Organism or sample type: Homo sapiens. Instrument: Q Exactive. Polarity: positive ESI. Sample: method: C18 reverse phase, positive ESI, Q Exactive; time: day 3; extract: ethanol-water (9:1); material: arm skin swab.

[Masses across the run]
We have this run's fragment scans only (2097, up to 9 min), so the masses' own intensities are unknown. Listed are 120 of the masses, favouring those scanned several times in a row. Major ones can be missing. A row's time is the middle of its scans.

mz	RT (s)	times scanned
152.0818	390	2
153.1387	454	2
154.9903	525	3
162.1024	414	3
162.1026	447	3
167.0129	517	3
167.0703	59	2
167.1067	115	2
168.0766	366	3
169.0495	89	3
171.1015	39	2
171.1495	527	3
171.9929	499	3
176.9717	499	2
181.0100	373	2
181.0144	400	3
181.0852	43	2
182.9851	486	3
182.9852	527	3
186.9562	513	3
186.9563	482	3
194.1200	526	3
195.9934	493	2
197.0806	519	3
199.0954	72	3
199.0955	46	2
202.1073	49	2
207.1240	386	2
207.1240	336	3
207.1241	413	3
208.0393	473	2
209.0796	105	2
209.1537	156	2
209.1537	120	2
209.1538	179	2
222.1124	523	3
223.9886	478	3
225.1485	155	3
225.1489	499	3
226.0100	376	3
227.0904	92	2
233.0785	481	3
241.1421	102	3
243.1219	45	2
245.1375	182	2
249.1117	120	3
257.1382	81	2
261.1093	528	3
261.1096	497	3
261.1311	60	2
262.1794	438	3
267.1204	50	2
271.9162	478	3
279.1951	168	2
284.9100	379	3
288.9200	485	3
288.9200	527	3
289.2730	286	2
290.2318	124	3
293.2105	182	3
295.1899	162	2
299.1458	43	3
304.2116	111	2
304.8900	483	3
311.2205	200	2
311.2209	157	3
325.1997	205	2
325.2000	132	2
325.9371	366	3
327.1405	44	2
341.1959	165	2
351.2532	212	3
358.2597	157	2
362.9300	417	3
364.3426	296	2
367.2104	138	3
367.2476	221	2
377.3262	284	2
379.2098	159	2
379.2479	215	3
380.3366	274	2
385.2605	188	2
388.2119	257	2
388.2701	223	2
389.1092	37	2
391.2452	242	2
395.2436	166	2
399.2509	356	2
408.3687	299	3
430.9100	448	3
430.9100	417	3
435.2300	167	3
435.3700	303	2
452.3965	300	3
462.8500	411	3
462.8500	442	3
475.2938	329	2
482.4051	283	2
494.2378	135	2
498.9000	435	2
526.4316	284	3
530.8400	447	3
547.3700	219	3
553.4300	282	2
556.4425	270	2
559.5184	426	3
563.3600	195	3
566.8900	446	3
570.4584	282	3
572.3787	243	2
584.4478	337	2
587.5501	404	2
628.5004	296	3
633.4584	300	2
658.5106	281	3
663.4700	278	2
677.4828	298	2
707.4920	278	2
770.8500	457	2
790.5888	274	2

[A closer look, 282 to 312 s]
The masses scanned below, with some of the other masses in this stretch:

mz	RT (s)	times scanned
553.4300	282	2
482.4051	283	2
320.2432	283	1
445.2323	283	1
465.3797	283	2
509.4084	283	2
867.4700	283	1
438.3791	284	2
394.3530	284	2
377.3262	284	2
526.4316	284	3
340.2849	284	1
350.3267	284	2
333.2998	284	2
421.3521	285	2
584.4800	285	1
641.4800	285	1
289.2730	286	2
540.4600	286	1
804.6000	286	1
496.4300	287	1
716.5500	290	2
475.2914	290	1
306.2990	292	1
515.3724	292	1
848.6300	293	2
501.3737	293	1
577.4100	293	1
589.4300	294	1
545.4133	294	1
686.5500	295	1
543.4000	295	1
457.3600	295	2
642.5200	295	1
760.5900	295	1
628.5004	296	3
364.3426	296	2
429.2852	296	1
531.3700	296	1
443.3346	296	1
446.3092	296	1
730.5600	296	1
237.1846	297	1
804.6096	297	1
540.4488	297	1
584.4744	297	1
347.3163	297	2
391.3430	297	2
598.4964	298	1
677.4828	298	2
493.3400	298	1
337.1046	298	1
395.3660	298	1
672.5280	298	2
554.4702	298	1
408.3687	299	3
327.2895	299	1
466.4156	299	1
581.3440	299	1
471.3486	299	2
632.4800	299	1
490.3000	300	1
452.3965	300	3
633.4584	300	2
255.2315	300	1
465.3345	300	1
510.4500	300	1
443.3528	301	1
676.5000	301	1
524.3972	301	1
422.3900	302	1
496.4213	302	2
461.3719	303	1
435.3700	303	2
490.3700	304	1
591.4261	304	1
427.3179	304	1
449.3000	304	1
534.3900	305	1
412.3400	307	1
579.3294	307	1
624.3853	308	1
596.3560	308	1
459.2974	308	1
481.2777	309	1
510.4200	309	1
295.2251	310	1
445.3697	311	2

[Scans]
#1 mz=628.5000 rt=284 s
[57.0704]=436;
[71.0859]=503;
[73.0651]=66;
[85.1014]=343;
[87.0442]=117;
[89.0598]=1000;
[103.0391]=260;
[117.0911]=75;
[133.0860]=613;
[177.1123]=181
Assigned ions: 177.1123 C8H17O4+, 89.0598 C4H9O2+, 87.0442 C4H7O2+, 85.1014 C6H13+, 71.0859 C5H11+, 57.0704 C4H9+. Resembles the [M+NH4]+ spectrum of Polidocanol (CCCCCCCCCCCCOCCOCCOCCOCCOCCOCCOCCOCCOCCO, m/z 600.4681); the precursor differs by +C2H4. Likely C32H66O10, observed as [M+NH4]+. Probably C2H4 more (chain two carbons longer, or two methyls); the site is not known. The formula is firmer than the structure.

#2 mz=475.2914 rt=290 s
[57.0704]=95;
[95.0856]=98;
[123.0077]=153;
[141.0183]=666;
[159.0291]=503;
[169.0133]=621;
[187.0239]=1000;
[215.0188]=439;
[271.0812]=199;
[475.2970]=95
Assigned ions: 187.0239 C7H7O6+, 169.0133 C7H5O5+, 141.0183 C6H5O4+. Ion C24H43O9+, likely [M+H]+ of C24H42O9; structure open. (p = 0.94)

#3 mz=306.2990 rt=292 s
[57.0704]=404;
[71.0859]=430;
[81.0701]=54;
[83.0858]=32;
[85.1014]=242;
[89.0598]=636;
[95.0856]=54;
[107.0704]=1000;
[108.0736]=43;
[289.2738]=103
Fragments: 107.0704 C4H11O3+, 85.1014 C6H13+, 71.0859 C5H11+, 57.0704 C4H9+. Ion C17H40NO3+, likely [M+NH4]+ of C17H36O3; structure open. (p = 0.98).
Possible structures for C17H36O3 [M+NH4]+ (probability): 2-(2-tridecoxyethoxy)ethanol, CCCCCCCCCCCCCOCCOCCO: 0.17; something else: 0.83

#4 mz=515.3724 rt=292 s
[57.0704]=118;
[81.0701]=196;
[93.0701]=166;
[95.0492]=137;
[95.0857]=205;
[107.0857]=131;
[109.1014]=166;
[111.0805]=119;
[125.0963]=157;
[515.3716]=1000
Tentative composition C32H51O5+. This scan alone may not settle the call. (p = 0.70)

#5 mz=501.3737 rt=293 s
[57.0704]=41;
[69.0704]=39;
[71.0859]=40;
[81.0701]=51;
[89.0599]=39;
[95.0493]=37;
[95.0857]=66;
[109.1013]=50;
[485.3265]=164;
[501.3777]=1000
Ion C26H54NaO7+, likely [M+Na]+ of C26H54O7; structure open. This ion alone may not settle the call. (p = 0.78)

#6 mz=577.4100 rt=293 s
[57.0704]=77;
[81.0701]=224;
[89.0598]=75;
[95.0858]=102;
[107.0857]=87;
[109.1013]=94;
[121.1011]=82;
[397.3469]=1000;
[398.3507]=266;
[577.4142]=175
Fragments: 397.3469 C28H45O+, 109.1013 C8H13+, 95.0858 C7H11+, 81.0701 C6H9+. Ion C34H57O7+, likely [M+H]+ of C34H56O7; structure open. (p = 0.93).
Possible structures for C34H56O7 [M+H]+ (probability): CC(C)C(C)CCC(C)C1CCC2C3C(=O)C=C4CC(OC5OC(CO)C(O)C(O)C5O)CCC4(C)C3CCC12C (in silico): 0.11; CC(C)C(C)CCC(C)C1CCC2C3CC=C4CC(OC5OC(CO)C(O)C(O)C5O)CCC4(C)C3C(=O)CC12C: 0.04; something else: 0.85

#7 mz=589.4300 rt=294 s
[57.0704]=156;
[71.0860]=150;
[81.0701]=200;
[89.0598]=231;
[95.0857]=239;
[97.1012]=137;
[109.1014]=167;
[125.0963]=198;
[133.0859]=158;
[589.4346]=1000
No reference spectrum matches. Formula candidates: C32H61O9+ 0.46. Fragments with one fitting formula: 109.1014 C8H13+, 95.0857 C7H11+, 89.0598 C4H9O2+, 81.0701 C6H9+, 57.0704 C4H9+. Often a marker: 89.0598 (polyethylene glycol unit); isomers are possible.

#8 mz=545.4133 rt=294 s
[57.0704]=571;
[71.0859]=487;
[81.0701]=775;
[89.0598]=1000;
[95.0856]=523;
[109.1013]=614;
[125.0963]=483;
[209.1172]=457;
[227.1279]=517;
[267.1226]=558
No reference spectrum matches. Formula candidates: C29H57N2O7+ 0.10. Fragments with one fitting formula: 109.1013 C8H13+, 95.0856 C7H11+, 89.0598 C4H9O2+, 81.0701 C6H9+, 57.0704 C4H9+. Often a marker: 89.0598 (polyethylene glycol unit); isomers are possible.

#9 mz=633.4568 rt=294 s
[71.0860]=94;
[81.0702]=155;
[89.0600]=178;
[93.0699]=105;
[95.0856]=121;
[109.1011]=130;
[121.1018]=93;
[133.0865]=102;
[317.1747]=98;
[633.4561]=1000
Appears at about the same time as scan 1, and together they fit one molecule, C32H66O10, as [M+NH4]+ there and [M+Na]+ here. The ion is then C32H66NaO10+.

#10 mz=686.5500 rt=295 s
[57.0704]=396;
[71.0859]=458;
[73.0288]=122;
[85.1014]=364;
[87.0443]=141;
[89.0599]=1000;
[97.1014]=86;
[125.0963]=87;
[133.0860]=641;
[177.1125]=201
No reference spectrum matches. Formula: undetermined. Fragments with one fitting formula: 89.0599 C4H9O2+, 87.0443 C4H7O2+, 85.1014 C6H13+, 71.0859 C5H11+, 57.0704 C4H9+. Often a marker: 89.0599 (polyethylene glycol unit); isomers are possible.

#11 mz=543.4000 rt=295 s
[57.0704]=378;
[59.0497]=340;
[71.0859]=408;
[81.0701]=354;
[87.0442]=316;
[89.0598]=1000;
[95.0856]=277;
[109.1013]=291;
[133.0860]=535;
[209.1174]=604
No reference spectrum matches. Formula candidates: C29H55N2O7+ 0.17. Fragments with one fitting formula: 89.0598 C4H9O2+, 81.0701 C6H9+, 71.0859 C5H11+, 59.0497 C3H7O+, 57.0704 C4H9+. Often a marker: 89.0598 (polyethylene glycol unit); isomers are possible.

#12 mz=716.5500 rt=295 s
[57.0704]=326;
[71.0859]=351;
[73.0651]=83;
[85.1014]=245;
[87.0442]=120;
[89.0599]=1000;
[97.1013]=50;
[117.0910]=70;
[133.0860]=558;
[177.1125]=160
Fragments: 89.0599 C4H9O2+, 85.1014 C6H13+, 71.0859 C5H11+, 57.0704 C4H9+. [M+NH4]+ of C36H74O12; a weak lead is CCCCCCCCCCCCCCOCCOCCOCCOCCOCCOCCOCCOCCOCCOCCOCCO or something close to it. (p = 0.56)

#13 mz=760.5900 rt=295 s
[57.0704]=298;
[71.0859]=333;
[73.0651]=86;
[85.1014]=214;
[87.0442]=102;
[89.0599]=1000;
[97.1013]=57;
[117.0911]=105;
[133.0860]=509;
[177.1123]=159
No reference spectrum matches. Formula: undetermined. Fragments with one fitting formula: 89.0599 C4H9O2+, 87.0442 C4H7O2+, 85.1014 C6H13+, 71.0859 C5H11+, 57.0704 C4H9+. Often a marker: 89.0599 (polyethylene glycol unit); isomers are possible.

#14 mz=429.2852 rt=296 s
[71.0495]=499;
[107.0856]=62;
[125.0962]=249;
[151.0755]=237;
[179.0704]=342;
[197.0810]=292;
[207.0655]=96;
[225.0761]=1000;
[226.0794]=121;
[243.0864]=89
Fragments: 225.0761 C11H13O5+, 197.0810 C10H13O4+, 179.0704 C10H11O3+, 71.0495 C4H7O+. Ion C23H41O7+, likely [M+H]+ of C23H40O7; structure open. (p = 0.89)

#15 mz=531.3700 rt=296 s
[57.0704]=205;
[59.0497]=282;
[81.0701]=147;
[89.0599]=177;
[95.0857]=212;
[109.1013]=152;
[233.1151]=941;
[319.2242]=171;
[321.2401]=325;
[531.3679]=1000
Fragment formulas: 233.1151 C12H18NaO3+, 95.0857 C7H11+, 59.0497 C3H7O+, 57.0704 C4H9+. Tentative composition C30H52NaO6+. (p = 0.58)

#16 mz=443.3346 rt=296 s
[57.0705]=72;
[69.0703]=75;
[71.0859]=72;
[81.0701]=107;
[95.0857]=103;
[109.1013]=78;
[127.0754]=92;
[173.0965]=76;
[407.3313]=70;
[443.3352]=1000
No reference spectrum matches. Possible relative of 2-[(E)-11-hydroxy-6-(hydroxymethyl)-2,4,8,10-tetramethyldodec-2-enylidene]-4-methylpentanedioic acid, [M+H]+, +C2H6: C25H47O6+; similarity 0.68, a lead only. Formula candidates: C25H47O6+ 0.19. Fragments with one fitting formula: 109.1013 C8H13+, 95.0857 C7H11+, 81.0701 C6H9+, 71.0859 C5H11+, 69.0703 C5H9+.

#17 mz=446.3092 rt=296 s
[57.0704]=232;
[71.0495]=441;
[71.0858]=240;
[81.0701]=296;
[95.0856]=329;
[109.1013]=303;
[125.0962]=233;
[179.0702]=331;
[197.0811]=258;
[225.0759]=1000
Elutes with scan 14, and together they fit one molecule, C23H40O7, as [M+H]+ there and [M+NH4]+ here. The ion is then C23H44NO7+.

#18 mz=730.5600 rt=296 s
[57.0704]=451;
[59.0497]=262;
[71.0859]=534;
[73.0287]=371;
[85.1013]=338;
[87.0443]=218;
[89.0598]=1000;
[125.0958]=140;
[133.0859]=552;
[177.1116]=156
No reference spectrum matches. Formula: undetermined. Fragments with one fitting formula: 89.0598 C4H9O2+, 85.1013 C6H13+, 73.0287 C3H5O2+, 71.0859 C5H11+, 57.0704 C4H9+. Often a marker: 89.0598 (polyethylene glycol unit); isomers are possible.

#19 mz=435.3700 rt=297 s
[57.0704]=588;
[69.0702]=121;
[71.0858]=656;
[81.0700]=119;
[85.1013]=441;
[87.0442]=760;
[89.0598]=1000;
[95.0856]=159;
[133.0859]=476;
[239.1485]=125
Assigned ions: 239.1485 C10H23O6+, 95.0856 C7H11+, 87.0442 C4H7O2+, 85.1013 C6H13+, 71.0858 C5H11+, 57.0704 C4H9+. Tentative composition C24H51O6+. (p = 0.55).
Possible structures for C24H50O6 [M+H]+ (probability): CCCCCCCCCCCCCCOCCOCCOCCOCCOCCO: 0.43; something else: 0.57

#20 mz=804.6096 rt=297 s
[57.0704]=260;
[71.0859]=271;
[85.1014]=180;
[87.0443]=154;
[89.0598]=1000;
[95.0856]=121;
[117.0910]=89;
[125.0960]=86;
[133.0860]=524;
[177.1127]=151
Assigned ions: 89.0598 C4H9O2+, 71.0859 C5H11+, 57.0704 C4H9+. [M+NH4]+ of C40H82O14; a weak lead is CCCCCCCCCCCCCCOCCOCCOCCOCCOCCOCCOCCOCCOCCOCCOCCOCCOCCO or something close to it. (p = 0.51). Class: Organooxygen compounds.
Possible structures for C40H82O14 [M+NH4]+ (probability): CCCCCCCCCCCCCCOCCOCCOCCOCCOCCOCCOCCOCCOCCOCCOCCOCCOCCO: 0.37; something else: 0.63

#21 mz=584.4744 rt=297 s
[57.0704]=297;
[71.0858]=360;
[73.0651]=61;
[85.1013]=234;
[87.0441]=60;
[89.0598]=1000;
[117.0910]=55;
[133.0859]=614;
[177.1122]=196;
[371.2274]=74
Assigned ions: 371.2274 C16H35O9+, 177.1122 C8H17O4+, 89.0598 C4H9O2+, 85.1013 C6H13+, 71.0858 C5H11+, 57.0704 C4H9+. [M+NH4]+ of C30H62O9; a weak lead is CCCCCCCCCCCCCCOCCOCCOCCOCCOCCOCCOCCOCCO or something close to it. (p = 0.51)

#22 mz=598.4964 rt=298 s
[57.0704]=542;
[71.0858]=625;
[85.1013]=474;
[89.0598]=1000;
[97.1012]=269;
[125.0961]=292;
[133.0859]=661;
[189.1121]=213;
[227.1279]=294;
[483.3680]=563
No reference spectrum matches. Formula: undetermined. Fragments with one fitting formula: 97.1012 C7H13+, 89.0598 C4H9O2+, 85.1013 C6H13+, 71.0858 C5H11+, 57.0704 C4H9+. Often a marker: 89.0598 (polyethylene glycol unit); isomers are possible.

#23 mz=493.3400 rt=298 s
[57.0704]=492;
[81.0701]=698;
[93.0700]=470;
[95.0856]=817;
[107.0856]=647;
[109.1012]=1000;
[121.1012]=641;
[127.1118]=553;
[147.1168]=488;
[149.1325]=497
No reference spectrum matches. Formula: undetermined. Fragments with one fitting formula: 149.1325 C11H17+, 109.1012 C8H13+, 107.0856 C8H11+, 95.0856 C7H11+, 81.0701 C6H9+.

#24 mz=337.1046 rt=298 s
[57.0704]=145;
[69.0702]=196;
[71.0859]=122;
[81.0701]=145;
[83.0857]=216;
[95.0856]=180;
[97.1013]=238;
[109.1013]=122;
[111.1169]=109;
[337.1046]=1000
Peaks explained: 97.1013 C7H13+, 95.0856 C7H11+, 83.0857 C6H11+, 81.0701 C6H9+, 69.0702 C5H9+, 57.0704 C4H9+. Ion C18H18NaO5+, likely [M+Na]+ of C18H18O5; structure open. (p = 0.80)

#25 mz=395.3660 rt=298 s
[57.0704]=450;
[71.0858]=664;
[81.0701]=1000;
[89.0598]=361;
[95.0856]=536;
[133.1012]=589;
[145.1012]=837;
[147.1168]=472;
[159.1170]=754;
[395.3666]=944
Fragment formulas: 159.1170 C12H15+, 145.1012 C11H13+, 81.0701 C6H9+. Ion C29H47+, likely [M+H-2H2O]+ of C29H50O2; structure open. (p = 0.86)

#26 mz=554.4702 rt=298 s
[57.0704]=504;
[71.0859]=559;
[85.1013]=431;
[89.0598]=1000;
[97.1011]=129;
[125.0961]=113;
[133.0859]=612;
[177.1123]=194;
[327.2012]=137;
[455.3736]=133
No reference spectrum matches. Formula: undetermined. Fragments with one fitting formula: 97.1011 C7H13+, 89.0598 C4H9O2+, 85.1013 C6H13+, 71.0859 C5H11+, 57.0704 C4H9+. Often a marker: 89.0598 (polyethylene glycol unit); isomers are possible.

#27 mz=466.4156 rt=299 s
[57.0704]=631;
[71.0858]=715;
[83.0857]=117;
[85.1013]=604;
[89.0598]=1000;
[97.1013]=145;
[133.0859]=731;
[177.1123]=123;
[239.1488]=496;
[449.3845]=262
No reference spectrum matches. Formula: undetermined. Fragments with one fitting formula: 97.1013 C7H13+, 89.0598 C4H9O2+, 85.1013 C6H13+, 71.0858 C5H11+, 57.0704 C4H9+. Often a marker: 89.0598 (polyethylene glycol unit); isomers are possible.

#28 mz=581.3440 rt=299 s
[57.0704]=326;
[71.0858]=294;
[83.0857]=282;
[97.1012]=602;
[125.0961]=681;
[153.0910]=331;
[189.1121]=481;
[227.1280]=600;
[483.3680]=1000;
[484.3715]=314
Fragments: 483.3680 C28H51O6+, 227.1280 C12H19O4+, 97.1012 C7H13+. Probably PA 25:1;O2, C28H53O10P, as [M+H]+. (p = 0.85)

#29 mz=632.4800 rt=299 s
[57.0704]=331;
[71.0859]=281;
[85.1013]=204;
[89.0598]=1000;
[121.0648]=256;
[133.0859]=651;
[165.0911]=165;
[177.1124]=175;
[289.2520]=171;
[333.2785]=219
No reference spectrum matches. Formula: undetermined. Fragments with one fitting formula: 89.0598 C4H9O2+, 85.1013 C6H13+, 71.0859 C5H11+, 57.0704 C4H9+. Often a marker: 89.0598 (polyethylene glycol unit); isomers are possible.

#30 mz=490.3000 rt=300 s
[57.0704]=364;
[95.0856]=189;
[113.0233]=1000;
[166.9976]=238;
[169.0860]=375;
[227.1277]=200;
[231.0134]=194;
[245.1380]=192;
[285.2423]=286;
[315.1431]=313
Ion C24H44NO9+, likely [M+NH4]+ of C24H40O9; structure open. (p = 0.88) Class: Carboxylic acids and derivatives. This scan alone may not settle the call.

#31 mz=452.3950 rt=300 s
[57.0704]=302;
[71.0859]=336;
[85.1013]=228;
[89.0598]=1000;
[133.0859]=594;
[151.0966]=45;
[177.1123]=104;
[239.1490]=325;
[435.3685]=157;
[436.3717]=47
Assigned product ions: 239.1490 C10H23O6+, 71.0859 C5H11+. [M+NH4]+ of C24H50O6; a weak lead is CCCCCCCCCCCCCCOCCOCCOCCOCCOCCO or something close to it. (p = 0.55) Class: Organooxygen compounds.

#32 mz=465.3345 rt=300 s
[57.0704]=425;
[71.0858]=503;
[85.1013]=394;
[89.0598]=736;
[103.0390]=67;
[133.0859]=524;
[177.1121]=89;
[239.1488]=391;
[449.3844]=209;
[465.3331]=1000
Tentative composition C29H46NaO3+. This ion alone may not settle the call. (p = 0.85)

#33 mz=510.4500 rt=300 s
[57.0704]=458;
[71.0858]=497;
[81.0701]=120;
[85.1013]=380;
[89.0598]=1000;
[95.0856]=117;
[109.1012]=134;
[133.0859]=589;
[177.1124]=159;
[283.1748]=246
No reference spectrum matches. Formula: undetermined. Fragments with one fitting formula: 109.1012 C8H13+, 89.0598 C4H9O2+, 85.1013 C6H13+, 71.0858 C5H11+, 57.0704 C4H9+. Often a marker: 89.0598 (polyethylene glycol unit); isomers are possible.

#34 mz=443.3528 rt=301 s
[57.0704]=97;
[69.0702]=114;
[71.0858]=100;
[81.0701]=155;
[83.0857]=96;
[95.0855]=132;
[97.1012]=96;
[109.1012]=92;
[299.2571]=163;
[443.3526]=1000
The ion is C29H47O3+. This scan alone may not settle the call. (p = 0.97)

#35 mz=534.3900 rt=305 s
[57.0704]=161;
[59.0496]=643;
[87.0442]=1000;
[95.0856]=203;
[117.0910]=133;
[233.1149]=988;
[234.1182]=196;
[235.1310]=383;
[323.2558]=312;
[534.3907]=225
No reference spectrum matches. Formula candidates: C30H52N3O5+ 0.14. Fragments with one fitting formula: 95.0856 C7H11+, 87.0442 C4H7O2+, 59.0496 C3H7O+, 57.0704 C4H9+.

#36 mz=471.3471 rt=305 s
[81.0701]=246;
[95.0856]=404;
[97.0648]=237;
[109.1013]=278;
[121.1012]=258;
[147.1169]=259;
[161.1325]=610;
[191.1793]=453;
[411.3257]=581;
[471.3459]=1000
Assigned product ions: 411.3257 C28H43O2+, 191.1793 C14H23+, 161.1325 C12H17+. The ion is C30H47O4+. (p = 0.98)

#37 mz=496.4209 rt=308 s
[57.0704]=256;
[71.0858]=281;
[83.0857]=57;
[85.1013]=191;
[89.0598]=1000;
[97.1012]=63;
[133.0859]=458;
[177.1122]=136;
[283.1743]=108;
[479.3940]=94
Peaks explained: 283.1743 C12H27O7+, 85.1013 C6H13+, 71.0858 C5H11+, 57.0704 C4H9+. [M+NH4]+ of C26H54O7; a weak lead is 3,6,9,12,15,18-Hexaoxadotriacontan-1-ol, CCCCCCCCCCCCCCOCCOCCOCCOCCOCCOCCO or something close to it. (p = 0.57)

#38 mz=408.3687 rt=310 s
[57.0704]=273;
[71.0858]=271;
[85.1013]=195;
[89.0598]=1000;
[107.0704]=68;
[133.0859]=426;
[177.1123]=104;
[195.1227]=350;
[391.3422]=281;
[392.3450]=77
Assigned product ions: 391.3422 C22H47O5+, 195.1227 C8H19O5+, 57.0704 C4H9+. [M+NH4]+ of C22H46O5; a weak lead is 2-[2-[2-(2-tetradecoxyethoxy)ethoxy]ethoxy]ethanol, CCCCCCCCCCCCCCOCCOCCOCCOCCO or something close to it. (p = 0.67) Class: Organooxygen compounds.

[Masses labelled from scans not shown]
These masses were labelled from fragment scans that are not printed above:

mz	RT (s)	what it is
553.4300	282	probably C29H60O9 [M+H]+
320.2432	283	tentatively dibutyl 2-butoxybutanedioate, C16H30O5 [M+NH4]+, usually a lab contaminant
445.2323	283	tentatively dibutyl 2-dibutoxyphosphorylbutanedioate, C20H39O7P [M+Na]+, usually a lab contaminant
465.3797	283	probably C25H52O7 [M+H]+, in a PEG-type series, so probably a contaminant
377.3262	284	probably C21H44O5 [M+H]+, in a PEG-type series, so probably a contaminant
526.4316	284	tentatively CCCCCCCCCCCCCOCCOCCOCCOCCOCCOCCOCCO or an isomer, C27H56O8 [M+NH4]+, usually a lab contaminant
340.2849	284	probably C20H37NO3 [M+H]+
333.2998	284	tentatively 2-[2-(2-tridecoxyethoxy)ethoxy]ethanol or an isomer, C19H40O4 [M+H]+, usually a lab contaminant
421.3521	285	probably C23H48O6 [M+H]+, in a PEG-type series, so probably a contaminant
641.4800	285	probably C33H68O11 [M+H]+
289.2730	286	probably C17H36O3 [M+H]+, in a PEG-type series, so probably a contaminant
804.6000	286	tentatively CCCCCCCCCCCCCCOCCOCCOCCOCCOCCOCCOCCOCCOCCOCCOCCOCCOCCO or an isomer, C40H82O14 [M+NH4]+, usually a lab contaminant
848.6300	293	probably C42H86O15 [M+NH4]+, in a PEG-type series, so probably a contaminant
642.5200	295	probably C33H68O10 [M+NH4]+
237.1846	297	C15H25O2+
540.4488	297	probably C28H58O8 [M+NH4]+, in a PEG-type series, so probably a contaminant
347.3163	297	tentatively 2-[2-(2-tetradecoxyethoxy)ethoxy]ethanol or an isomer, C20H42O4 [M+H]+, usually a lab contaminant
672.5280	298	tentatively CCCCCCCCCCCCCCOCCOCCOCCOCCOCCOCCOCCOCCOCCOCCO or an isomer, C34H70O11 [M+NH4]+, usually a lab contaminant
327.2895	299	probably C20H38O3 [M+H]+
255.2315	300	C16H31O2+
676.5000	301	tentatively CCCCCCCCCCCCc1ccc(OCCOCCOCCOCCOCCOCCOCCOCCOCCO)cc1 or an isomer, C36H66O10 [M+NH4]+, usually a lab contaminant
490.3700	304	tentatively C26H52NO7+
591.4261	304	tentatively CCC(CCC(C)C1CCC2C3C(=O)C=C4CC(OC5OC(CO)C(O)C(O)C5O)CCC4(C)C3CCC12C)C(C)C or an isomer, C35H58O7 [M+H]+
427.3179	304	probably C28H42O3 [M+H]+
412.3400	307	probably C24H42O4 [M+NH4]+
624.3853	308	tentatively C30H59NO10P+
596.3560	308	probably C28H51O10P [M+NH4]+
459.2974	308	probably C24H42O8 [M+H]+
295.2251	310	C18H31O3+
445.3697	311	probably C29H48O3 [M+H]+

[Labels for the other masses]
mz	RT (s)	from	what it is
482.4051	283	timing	probably [M+NH4]+ of the molecule that gives 465.3797 (C25H52O7), in a PEG-type series, so probably a contaminant
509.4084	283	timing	probably [M+H]+ of the molecule that gives 526.4316 (tentatively CCCCCCCCCCCCCOCCOCCOCCOCCOCCOCCOCCO or an isomer), usually a lab contaminant
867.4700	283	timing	probably [2M+Na]+ of the molecule that gives 445.2323 (tentatively dibutyl 2-dibutoxyphosphorylbutanedioate), usually a lab contaminant
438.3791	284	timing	probably [M+NH4]+ of the molecule that gives 421.3521 (C23H48O6), in a PEG-type series, so probably a contaminant
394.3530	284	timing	probably [M+NH4]+ of the molecule that gives 377.3262 (C21H44O5), in a PEG-type series, so probably a contaminant
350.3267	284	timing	probably [M+NH4]+ of the molecule that gives 333.2998 (tentatively 2-[2-(2-tridecoxyethoxy)ethoxy]ethanol or an isomer), usually a lab contaminant
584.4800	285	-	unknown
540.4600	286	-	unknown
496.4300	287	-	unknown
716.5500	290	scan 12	tentatively CCCCCCCCCCCCCCOCCOCCOCCOCCOCCOCCOCCOCCOCCOCCOCCO or an isomer, C36H74O12 [M+NH4]+, usually a lab contaminant
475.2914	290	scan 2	probably C24H42O9 [M+H]+
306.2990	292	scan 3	probably C17H36O3 [M+NH4]+, in a PEG-type series, so probably a contaminant
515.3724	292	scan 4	tentatively C32H51O5+
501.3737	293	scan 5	probably C26H54O7 [M+Na]+
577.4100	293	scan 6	probably C34H56O7 [M+H]+
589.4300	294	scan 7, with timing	probably [M+Na]+ of the molecule that gives 584.4744 (tentatively CCCCCCCCCCCCCCOCCOCCOCCOCCOCCOCCOCCOCCO or an isomer), usually a lab contaminant
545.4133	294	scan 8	unknown
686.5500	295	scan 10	unknown
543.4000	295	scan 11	unknown
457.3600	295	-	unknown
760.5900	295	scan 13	unknown
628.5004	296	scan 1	probably C32H66O10 [M+NH4]+, in a PEG-type series, so probably a contaminant
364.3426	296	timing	probably [M+NH4]+ of the molecule that gives 347.3163 (tentatively 2-[2-(2-tetradecoxyethoxy)ethoxy]ethanol or an isomer), usually a lab contaminant
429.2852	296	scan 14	probably C23H40O7 [M+H]+
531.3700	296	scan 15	tentatively C30H52NaO6+
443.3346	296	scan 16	unknown
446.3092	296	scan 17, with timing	probably [M+NH4]+ of the molecule that gives 429.2852 (C23H40O7)
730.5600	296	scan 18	unknown
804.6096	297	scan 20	tentatively CCCCCCCCCCCCCCOCCOCCOCCOCCOCCOCCOCCOCCOCCOCCOCCOCCOCCO or an isomer, C40H82O14 [M+NH4]+, usually a lab contaminant
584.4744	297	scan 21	tentatively CCCCCCCCCCCCCCOCCOCCOCCOCCOCCOCCOCCOCCO or an isomer, C30H62O9 [M+NH4]+, usually a lab contaminant
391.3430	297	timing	probably [M+H]+ of the molecule that gives 408.3687 (C22H46O5), usually a lab contaminant
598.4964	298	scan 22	unknown
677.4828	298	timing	probably [M+Na]+ of the molecule that gives 672.5280 (C34H70O11), usually a lab contaminant
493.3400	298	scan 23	unknown
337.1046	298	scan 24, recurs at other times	probably C18H18O5 [M+Na]+ (perhaps background, or a peak's tail)
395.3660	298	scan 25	probably C29H50O2 [M+H-2H2O]+
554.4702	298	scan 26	unknown
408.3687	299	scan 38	tentatively 2-[2-[2-(2-tetradecoxyethoxy)ethoxy]ethoxy]ethanol or an isomer, C22H46O5 [M+NH4]+, usually a lab contaminant
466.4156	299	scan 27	unknown
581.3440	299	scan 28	likely PA 25:1;O2, C28H53O10P [M+H]+
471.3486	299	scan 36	C30H47O4+
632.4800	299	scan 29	unknown
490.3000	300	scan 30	probably C24H40O9 [M+NH4]+
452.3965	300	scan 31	tentatively CCCCCCCCCCCCCCOCCOCCOCCOCCOCCO or an isomer, C24H50O6 [M+NH4]+, usually a lab contaminant
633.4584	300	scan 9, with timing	probably [M+Na]+ of the molecule that gives 628.5004 (C32H66O10), in a PEG-type series, so probably a contaminant
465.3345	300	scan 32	tentatively C29H46NaO3+
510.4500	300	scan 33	unknown
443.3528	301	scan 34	probably C29H47O3+
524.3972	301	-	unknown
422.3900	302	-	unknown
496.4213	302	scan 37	tentatively 3,6,9,12,15,18-Hexaoxadotriacontan-1-ol or an isomer, C26H54O7 [M+NH4]+, usually a lab contaminant
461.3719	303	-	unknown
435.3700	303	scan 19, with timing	probably [M+H]+ of the molecule that gives 452.3965 (tentatively CCCCCCCCCCCCCCOCCOCCOCCOCCOCCO or an isomer), usually a lab contaminant
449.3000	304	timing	probably [M+Na]+ of the molecule that gives 427.3179 (C28H42O3)
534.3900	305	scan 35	unknown
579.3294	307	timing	probably [M+H]+ of the molecule that gives 596.3560 (C28H51O10P)
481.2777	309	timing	probably [M+Na]+ of the molecule that gives 459.2974 (C24H42O8)
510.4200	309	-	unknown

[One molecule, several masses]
- At 283 s, 2 masses probably come from one molecule, tentatively dibutyl 2-dibutoxyphosphorylbutanedioate (C20H39O7P), usually a lab contaminant: 445.2323 [M+Na]+ and 867.4700 [2M+Na]+.
- At 283 s, 2 masses probably come from one molecule, C25H52O7, in a PEG-type series, so probably a contaminant: 465.3797 [M+H]+ and 482.4051 [M+NH4]+.
- At 284 s, 2 masses probably come from one molecule, C21H44O5, in a PEG-type series, so probably a contaminant: 377.3262 [M+H]+ and 394.3530 [M+NH4]+.
- At 284 s, 2 masses probably come from one molecule, tentatively CCCCCCCCCCCCCOCCOCCOCCOCCOCCOCCOCCO or an isomer (C27H56O8), usually a lab contaminant: 526.4316 [M+NH4]+ and 509.4084 [M+H]+.
- At 284 s, 2 masses probably come from one molecule, tentatively 2-[2-(2-tridecoxyethoxy)ethoxy]ethanol or an isomer (C19H40O4), usually a lab contaminant: 333.2998 [M+H]+ and 350.3267 [M+NH4]+.
- At 285 s, 2 masses probably come from one molecule, C23H48O6, in a PEG-type series, so probably a contaminant: 421.3521 [M+H]+ and 438.3791 [M+NH4]+.
- At 296 s, 2 masses probably come from one molecule, C32H66O10, in a PEG-type series, so probably a contaminant: 628.5004 [M+NH4]+ and 633.4584 [M+Na]+.
- At 296 s, 2 masses probably come from one molecule, C23H40O7: 429.2852 [M+H]+ and 446.3092 [M+NH4]+.
- At 297 s, 2 masses probably come from one molecule, tentatively CCCCCCCCCCCCCCOCCOCCOCCOCCOCCOCCOCCOCCO or an isomer (C30H62O9), usually a lab contaminant: 584.4744 [M+NH4]+ and 589.4300 [M+Na]+.
- At 297 s, 2 masses probably come from one molecule, tentatively 2-[2-(2-tetradecoxyethoxy)ethoxy]ethanol or an isomer (C20H42O4), usually a lab contaminant: 347.3163 [M+H]+ and 364.3426 [M+NH4]+.
- At 298 s, 2 masses probably come from one molecule, tentatively CCCCCCCCCCCCCCOCCOCCOCCOCCOCCOCCOCCOCCOCCOCCO or an isomer (C34H70O11), usually a lab contaminant: 672.5280 [M+NH4]+ and 677.4828 [M+Na]+.
- At 299 s, 2 masses probably come from one molecule, tentatively 2-[2-[2-(2-tetradecoxyethoxy)ethoxy]ethoxy]ethanol or an isomer (C22H46O5), usually a lab contaminant: 408.3687 [M+NH4]+ and 391.3430 [M+H]+.
- At 300 s, 2 masses probably come from one molecule, tentatively CCCCCCCCCCCCCCOCCOCCOCCOCCOCCO or an isomer (C24H50O6), usually a lab contaminant: 452.3965 [M+NH4]+ and 435.3700 [M+H]+.
- At 304 s, 2 masses probably come from one molecule, C28H42O3: 427.3179 [M+H]+ and 449.3000 [M+Na]+.
- At 308 s, 2 masses probably come from one molecule, C28H51O10P: 596.3560 [M+NH4]+ and 579.3294 [M+H]+.
- At 308 s, 2 masses probably come from one molecule, C24H42O8: 459.2974 [M+H]+ and 481.2777 [M+Na]+.